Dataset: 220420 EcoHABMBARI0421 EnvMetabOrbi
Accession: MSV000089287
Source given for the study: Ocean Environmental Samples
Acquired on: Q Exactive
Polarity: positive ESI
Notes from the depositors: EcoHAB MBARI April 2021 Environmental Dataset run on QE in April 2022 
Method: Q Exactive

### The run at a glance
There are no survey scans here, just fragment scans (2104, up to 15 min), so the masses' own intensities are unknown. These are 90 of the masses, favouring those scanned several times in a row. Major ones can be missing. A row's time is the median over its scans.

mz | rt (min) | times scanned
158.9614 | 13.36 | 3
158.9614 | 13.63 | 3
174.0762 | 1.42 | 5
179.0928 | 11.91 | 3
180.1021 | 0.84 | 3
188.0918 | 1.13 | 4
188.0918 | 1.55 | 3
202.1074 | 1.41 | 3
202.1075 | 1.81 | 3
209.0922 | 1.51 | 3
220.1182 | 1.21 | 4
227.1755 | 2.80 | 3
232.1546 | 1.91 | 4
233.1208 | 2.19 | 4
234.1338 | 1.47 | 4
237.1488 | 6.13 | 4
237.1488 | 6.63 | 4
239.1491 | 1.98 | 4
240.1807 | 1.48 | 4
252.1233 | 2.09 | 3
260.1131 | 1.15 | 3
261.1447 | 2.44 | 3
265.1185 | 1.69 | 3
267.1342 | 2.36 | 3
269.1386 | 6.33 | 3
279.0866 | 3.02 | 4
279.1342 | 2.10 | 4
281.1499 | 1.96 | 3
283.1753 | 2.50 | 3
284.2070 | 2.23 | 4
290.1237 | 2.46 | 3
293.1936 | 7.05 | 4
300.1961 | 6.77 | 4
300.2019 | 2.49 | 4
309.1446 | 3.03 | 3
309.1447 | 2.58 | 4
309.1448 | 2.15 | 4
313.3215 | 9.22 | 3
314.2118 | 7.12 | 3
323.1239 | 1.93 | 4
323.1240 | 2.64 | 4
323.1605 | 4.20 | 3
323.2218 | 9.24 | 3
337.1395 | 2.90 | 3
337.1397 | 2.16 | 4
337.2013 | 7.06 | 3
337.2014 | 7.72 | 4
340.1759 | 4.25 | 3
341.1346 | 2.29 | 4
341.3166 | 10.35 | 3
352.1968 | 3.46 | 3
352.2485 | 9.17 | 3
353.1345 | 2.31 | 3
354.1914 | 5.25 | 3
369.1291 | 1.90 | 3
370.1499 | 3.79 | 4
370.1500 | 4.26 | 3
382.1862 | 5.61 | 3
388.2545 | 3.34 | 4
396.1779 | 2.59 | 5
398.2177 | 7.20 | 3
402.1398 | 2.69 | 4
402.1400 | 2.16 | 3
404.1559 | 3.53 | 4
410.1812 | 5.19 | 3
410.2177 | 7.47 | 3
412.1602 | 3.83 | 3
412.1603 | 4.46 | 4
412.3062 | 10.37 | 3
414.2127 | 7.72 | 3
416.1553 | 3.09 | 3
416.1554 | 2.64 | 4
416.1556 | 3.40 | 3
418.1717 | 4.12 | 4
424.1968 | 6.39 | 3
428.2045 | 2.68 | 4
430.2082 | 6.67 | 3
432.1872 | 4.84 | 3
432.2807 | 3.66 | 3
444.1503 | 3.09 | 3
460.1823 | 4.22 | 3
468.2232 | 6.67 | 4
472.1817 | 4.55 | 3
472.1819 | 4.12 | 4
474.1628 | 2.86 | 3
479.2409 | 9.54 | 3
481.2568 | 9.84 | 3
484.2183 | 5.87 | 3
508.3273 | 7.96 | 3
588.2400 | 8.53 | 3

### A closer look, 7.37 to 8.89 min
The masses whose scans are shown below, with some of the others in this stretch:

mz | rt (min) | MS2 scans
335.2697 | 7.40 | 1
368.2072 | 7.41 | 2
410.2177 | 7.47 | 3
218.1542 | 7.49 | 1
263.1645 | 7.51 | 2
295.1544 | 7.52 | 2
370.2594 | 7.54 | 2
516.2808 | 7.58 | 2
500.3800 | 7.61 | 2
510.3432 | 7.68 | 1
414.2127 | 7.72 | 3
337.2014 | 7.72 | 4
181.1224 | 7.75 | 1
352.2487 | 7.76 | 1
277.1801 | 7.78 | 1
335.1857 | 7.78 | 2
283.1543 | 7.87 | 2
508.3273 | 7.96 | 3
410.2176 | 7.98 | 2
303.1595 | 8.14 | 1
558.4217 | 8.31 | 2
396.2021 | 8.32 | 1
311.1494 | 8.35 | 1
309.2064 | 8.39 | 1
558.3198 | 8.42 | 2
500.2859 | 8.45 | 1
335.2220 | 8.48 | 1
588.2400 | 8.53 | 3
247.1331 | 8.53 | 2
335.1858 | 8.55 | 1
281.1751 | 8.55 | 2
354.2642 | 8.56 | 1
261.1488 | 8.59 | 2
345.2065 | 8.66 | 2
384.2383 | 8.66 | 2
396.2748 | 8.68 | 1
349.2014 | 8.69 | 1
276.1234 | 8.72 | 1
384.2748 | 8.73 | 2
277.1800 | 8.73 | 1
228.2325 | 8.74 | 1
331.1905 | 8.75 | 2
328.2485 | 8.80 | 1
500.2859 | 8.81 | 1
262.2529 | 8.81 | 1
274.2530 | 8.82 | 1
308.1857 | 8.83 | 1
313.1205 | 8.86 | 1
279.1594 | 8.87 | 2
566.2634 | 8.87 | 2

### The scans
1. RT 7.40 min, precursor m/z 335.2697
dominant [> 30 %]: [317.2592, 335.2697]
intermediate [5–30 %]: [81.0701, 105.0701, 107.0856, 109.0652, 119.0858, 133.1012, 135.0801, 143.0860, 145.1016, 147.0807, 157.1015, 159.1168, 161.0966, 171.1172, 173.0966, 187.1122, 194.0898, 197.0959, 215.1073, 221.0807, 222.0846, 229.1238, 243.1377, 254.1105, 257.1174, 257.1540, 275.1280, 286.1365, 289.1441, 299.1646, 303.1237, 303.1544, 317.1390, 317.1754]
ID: C20H35N2O2+; most likely C20H34N2O2 as [M+H]+. No structure assigned.

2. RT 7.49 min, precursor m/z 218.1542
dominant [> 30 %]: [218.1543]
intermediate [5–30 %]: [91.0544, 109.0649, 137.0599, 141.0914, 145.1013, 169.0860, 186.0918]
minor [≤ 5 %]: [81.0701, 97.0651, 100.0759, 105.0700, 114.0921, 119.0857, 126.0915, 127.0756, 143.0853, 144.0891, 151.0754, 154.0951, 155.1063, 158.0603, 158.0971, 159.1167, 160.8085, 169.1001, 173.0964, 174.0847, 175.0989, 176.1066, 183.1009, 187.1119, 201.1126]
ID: Composition C14H20NO+; not identified further.

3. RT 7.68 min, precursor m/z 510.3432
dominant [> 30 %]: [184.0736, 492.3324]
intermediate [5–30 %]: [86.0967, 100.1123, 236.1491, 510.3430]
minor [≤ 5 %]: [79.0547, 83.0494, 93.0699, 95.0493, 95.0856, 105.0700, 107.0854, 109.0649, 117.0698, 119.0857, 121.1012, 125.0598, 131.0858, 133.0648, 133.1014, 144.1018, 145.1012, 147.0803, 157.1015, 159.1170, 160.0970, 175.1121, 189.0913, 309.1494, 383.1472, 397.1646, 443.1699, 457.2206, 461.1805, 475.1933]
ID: Neutral losses: H2O to 492.3324. By mass alone: 100.1123 C6H14N+, 86.0967 C5H12N+.

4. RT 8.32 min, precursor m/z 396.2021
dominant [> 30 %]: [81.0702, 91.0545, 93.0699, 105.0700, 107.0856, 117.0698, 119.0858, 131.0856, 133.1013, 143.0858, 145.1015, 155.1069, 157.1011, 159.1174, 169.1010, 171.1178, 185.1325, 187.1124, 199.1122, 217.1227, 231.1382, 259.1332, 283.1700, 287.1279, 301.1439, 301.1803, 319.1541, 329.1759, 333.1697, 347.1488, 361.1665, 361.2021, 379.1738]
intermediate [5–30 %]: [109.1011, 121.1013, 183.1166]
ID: Assigned product ions: 347.1488 C19H23O6+, 319.1541 C18H23O5+. C20H30NO7+; most likely C20H26O7 as [M+NH4]+. No structure assigned. Estimated probability 0.98.
Chance of each structure for C20H26O7 [M+NH4]+: COC(=O)CC1OC(=O)C=C2C3(C)CCCC(C)(C(C)=O)C3C(O)C3OC213 0.11; not listed 0.89

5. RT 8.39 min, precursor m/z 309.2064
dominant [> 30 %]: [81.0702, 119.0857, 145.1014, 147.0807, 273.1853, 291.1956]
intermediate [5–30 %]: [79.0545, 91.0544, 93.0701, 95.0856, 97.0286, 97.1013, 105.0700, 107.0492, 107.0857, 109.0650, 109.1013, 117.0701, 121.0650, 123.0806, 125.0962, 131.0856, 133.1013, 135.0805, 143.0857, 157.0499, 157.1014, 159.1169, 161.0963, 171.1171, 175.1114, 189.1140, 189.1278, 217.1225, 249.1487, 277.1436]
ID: Tentatively 16-B1-PhytoP (LMFA02030004), CCC(O)C=CC1=C(CCCCCCCC(=O)O)C(=O)CC1 or a related isomer (C18H28O4, [M+H]+). Estimated probability 0.51.

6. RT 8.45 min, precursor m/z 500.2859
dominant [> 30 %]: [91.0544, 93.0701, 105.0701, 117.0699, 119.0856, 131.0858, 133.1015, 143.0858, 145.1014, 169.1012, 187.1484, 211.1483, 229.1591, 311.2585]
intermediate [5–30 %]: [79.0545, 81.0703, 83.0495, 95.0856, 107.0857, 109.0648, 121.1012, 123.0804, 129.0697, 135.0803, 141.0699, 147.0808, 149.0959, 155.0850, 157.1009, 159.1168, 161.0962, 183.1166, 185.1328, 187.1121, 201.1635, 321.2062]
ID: Fragments: 145.1014 C11H13+, 131.0858 C10H11+. Composition C25H42NO9+; not identified further. Estimated probability 0.99.

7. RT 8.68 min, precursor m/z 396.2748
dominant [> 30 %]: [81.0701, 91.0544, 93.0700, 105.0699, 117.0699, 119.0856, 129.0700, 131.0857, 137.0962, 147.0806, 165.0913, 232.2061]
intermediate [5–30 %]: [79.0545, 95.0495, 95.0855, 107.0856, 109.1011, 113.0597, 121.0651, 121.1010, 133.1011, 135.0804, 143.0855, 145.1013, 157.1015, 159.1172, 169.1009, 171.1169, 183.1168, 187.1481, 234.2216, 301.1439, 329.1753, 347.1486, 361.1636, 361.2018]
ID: Composition C22H38NO5+; not identified further. Estimated probability 1.00.

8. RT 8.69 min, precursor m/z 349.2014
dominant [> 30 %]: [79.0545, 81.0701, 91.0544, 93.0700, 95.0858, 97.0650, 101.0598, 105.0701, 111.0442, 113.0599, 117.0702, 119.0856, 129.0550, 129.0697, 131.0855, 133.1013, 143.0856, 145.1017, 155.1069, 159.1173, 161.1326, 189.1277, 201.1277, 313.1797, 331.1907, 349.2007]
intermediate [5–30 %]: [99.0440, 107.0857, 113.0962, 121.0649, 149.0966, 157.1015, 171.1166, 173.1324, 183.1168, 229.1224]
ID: Peaks explained: 331.1907 C20H27O4+, 189.1277 C13H17O+, 155.1069 C9H15O2+, 91.0544 C7H7+. Composition C20H29O5+; not identified further. Estimated probability 1.00.

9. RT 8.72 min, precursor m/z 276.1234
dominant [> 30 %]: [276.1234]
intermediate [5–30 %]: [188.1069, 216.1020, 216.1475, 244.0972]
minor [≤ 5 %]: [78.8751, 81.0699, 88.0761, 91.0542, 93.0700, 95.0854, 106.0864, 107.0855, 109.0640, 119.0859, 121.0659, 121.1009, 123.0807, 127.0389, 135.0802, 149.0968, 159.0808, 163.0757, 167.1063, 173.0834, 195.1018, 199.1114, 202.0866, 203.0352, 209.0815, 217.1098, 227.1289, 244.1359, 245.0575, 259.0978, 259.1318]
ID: Composition C15H18NO4+; not identified further. Estimated probability 0.99.

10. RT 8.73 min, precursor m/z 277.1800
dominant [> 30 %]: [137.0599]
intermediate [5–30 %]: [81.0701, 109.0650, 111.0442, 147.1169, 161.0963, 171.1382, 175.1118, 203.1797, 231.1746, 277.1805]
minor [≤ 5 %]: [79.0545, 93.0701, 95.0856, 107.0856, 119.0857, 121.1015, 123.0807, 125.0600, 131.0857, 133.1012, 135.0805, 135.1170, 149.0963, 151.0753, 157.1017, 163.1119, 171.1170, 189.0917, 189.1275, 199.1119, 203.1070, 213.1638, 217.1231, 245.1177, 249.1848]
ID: Assigned product ions: 171.1382 C10H19O2+, 137.0599 C8H9O2+, 111.0442 C6H7O2+, 81.0701 C6H9+. Composition C17H25O3+; not identified further. Estimated probability 1.00.

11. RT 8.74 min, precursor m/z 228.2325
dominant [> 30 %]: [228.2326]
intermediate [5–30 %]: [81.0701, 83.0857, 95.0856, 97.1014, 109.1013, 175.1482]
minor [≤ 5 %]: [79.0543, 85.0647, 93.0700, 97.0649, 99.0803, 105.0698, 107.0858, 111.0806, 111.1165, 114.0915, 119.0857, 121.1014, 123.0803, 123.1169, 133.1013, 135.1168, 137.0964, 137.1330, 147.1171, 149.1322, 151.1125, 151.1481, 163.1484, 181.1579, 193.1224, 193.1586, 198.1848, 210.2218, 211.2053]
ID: Assigned product ions: 95.0856 C7H11+, 81.0701 C6H9+. C14H30NO+; most likely C14H29NO as [M+H]+. No structure assigned. Estimated probability 0.82.

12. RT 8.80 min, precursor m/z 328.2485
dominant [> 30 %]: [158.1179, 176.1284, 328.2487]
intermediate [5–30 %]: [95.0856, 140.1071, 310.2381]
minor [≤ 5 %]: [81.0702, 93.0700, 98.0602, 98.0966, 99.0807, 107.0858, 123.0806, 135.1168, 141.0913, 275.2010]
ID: [M+H]+ of C18H33NO4; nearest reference C(C(C)C)C1NC(=O)CCCCCCCC(C)OC(=O)CC1O, or a close isomer.

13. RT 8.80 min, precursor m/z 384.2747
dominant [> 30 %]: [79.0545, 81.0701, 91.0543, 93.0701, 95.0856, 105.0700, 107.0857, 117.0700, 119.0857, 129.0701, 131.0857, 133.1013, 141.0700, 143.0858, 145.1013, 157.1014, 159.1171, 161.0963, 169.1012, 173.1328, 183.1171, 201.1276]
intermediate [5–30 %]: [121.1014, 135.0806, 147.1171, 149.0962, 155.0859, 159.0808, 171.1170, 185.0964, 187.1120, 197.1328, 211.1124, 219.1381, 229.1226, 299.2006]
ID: Fragment formulas: 161.0963 C11H13O+, 133.1013 C10H13+, 117.0700 C9H9+, 91.0543 C7H7+. Composition C21H38NO5+; not identified further. Estimated probability 0.99.

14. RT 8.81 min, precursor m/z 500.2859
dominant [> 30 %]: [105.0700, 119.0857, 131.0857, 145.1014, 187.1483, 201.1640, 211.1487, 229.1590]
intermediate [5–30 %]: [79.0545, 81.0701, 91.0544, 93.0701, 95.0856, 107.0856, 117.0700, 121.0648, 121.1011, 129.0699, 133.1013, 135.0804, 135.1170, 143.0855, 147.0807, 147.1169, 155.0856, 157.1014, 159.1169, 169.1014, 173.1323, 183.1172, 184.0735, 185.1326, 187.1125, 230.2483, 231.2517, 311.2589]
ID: Assigned product ions: 187.1483 C14H19+, 145.1014 C11H13+, 131.0857 C10H11+. C25H42NO9+; most likely C25H38O9 as [M+NH4]+. No structure assigned. Estimated probability 0.98.

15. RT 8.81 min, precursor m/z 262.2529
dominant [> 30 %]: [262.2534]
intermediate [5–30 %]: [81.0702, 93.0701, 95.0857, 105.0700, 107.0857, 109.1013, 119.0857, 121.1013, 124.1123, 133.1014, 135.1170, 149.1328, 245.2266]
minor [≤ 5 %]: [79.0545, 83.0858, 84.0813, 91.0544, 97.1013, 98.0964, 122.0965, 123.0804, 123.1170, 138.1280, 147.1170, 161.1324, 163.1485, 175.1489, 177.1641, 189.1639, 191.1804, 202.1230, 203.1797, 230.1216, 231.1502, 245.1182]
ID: Composition C18H32N+; not identified further. Estimated probability 1.00.

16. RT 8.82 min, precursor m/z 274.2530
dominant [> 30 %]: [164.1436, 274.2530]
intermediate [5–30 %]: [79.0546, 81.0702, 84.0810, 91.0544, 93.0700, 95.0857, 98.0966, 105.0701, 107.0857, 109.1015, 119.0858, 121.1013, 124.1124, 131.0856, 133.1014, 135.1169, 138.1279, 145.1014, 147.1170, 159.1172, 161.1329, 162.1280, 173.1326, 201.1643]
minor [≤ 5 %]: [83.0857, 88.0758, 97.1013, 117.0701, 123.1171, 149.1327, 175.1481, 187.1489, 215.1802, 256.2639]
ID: Composition C19H32N+; not identified further. Estimated probability 0.98.

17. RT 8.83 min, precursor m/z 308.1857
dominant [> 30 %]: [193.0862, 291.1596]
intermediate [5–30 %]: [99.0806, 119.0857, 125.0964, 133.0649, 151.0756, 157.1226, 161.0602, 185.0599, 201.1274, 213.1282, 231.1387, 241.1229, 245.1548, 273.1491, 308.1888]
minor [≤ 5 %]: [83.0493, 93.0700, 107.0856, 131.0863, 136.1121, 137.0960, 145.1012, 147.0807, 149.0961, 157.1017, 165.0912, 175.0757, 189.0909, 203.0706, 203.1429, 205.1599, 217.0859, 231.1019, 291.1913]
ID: C17H26NO4+; most likely C17H22O4 as [M+NH4]+. No structure assigned. Estimated probability 0.98.

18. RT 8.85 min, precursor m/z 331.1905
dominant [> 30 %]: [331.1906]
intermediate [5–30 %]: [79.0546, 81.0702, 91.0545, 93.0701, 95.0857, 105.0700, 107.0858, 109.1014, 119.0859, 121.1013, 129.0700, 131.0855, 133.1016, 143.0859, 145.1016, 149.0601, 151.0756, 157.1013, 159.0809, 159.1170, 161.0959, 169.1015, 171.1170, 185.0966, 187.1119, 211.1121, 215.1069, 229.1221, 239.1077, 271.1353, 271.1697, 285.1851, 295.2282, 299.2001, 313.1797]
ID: Composition C20H27O4+; not identified further. Estimated probability 1.00.

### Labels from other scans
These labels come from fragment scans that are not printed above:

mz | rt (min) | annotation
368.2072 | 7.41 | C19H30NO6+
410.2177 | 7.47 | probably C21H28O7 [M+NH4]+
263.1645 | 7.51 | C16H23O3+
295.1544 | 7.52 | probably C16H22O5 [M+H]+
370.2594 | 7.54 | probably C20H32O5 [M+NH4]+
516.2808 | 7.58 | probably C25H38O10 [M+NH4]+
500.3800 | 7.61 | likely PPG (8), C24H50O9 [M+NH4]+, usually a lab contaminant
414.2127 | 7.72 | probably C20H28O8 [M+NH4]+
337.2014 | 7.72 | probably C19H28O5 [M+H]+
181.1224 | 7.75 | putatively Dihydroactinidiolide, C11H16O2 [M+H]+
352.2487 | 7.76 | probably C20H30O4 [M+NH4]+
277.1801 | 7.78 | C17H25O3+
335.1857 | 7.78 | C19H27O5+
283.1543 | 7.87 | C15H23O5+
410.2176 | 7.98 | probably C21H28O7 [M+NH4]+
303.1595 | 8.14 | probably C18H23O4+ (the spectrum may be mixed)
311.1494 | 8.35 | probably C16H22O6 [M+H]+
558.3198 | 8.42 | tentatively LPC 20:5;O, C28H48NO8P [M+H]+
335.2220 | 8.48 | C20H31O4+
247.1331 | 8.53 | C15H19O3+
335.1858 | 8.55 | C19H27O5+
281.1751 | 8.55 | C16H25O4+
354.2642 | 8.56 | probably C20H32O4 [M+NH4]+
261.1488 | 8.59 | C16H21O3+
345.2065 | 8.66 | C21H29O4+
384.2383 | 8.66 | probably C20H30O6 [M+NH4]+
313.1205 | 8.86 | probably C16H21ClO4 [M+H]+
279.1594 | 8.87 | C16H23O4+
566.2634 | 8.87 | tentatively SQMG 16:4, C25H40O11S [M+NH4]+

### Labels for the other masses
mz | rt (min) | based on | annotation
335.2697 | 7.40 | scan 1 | probably C20H34N2O2 [M+H]+
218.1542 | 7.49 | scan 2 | probably C14H20NO+
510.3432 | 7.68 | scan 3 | not assigned
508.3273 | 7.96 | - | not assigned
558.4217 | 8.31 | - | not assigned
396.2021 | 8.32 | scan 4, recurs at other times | probably C20H26O7 [M+NH4]+ (perhaps background, or a peak's tail)
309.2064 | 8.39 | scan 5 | tentatively 16-B1-PhytoP (LMFA02030004) or an isomer, C18H28O4 [M+H]+
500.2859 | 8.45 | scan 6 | C25H42NO9+
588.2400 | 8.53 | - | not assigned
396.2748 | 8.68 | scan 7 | C22H38NO5+
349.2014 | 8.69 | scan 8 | C20H29O5+
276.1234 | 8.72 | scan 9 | C15H18NO4+
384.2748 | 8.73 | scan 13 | C21H38NO5+
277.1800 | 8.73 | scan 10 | C17H25O3+
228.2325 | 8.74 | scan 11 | probably C14H29NO [M+H]+
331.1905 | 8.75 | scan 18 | C20H27O4+
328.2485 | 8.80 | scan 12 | tentatively CC(C)CC1NC(=O)CCCCCCCC(C)OC(=O)CC1O or an isomer, C18H33NO4 [M+H]+
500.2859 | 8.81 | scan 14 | probably C25H38O9 [M+NH4]+
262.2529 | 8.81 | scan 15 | C18H32N+
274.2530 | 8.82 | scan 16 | C19H32N+
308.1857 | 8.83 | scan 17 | probably C17H22O4 [M+NH4]+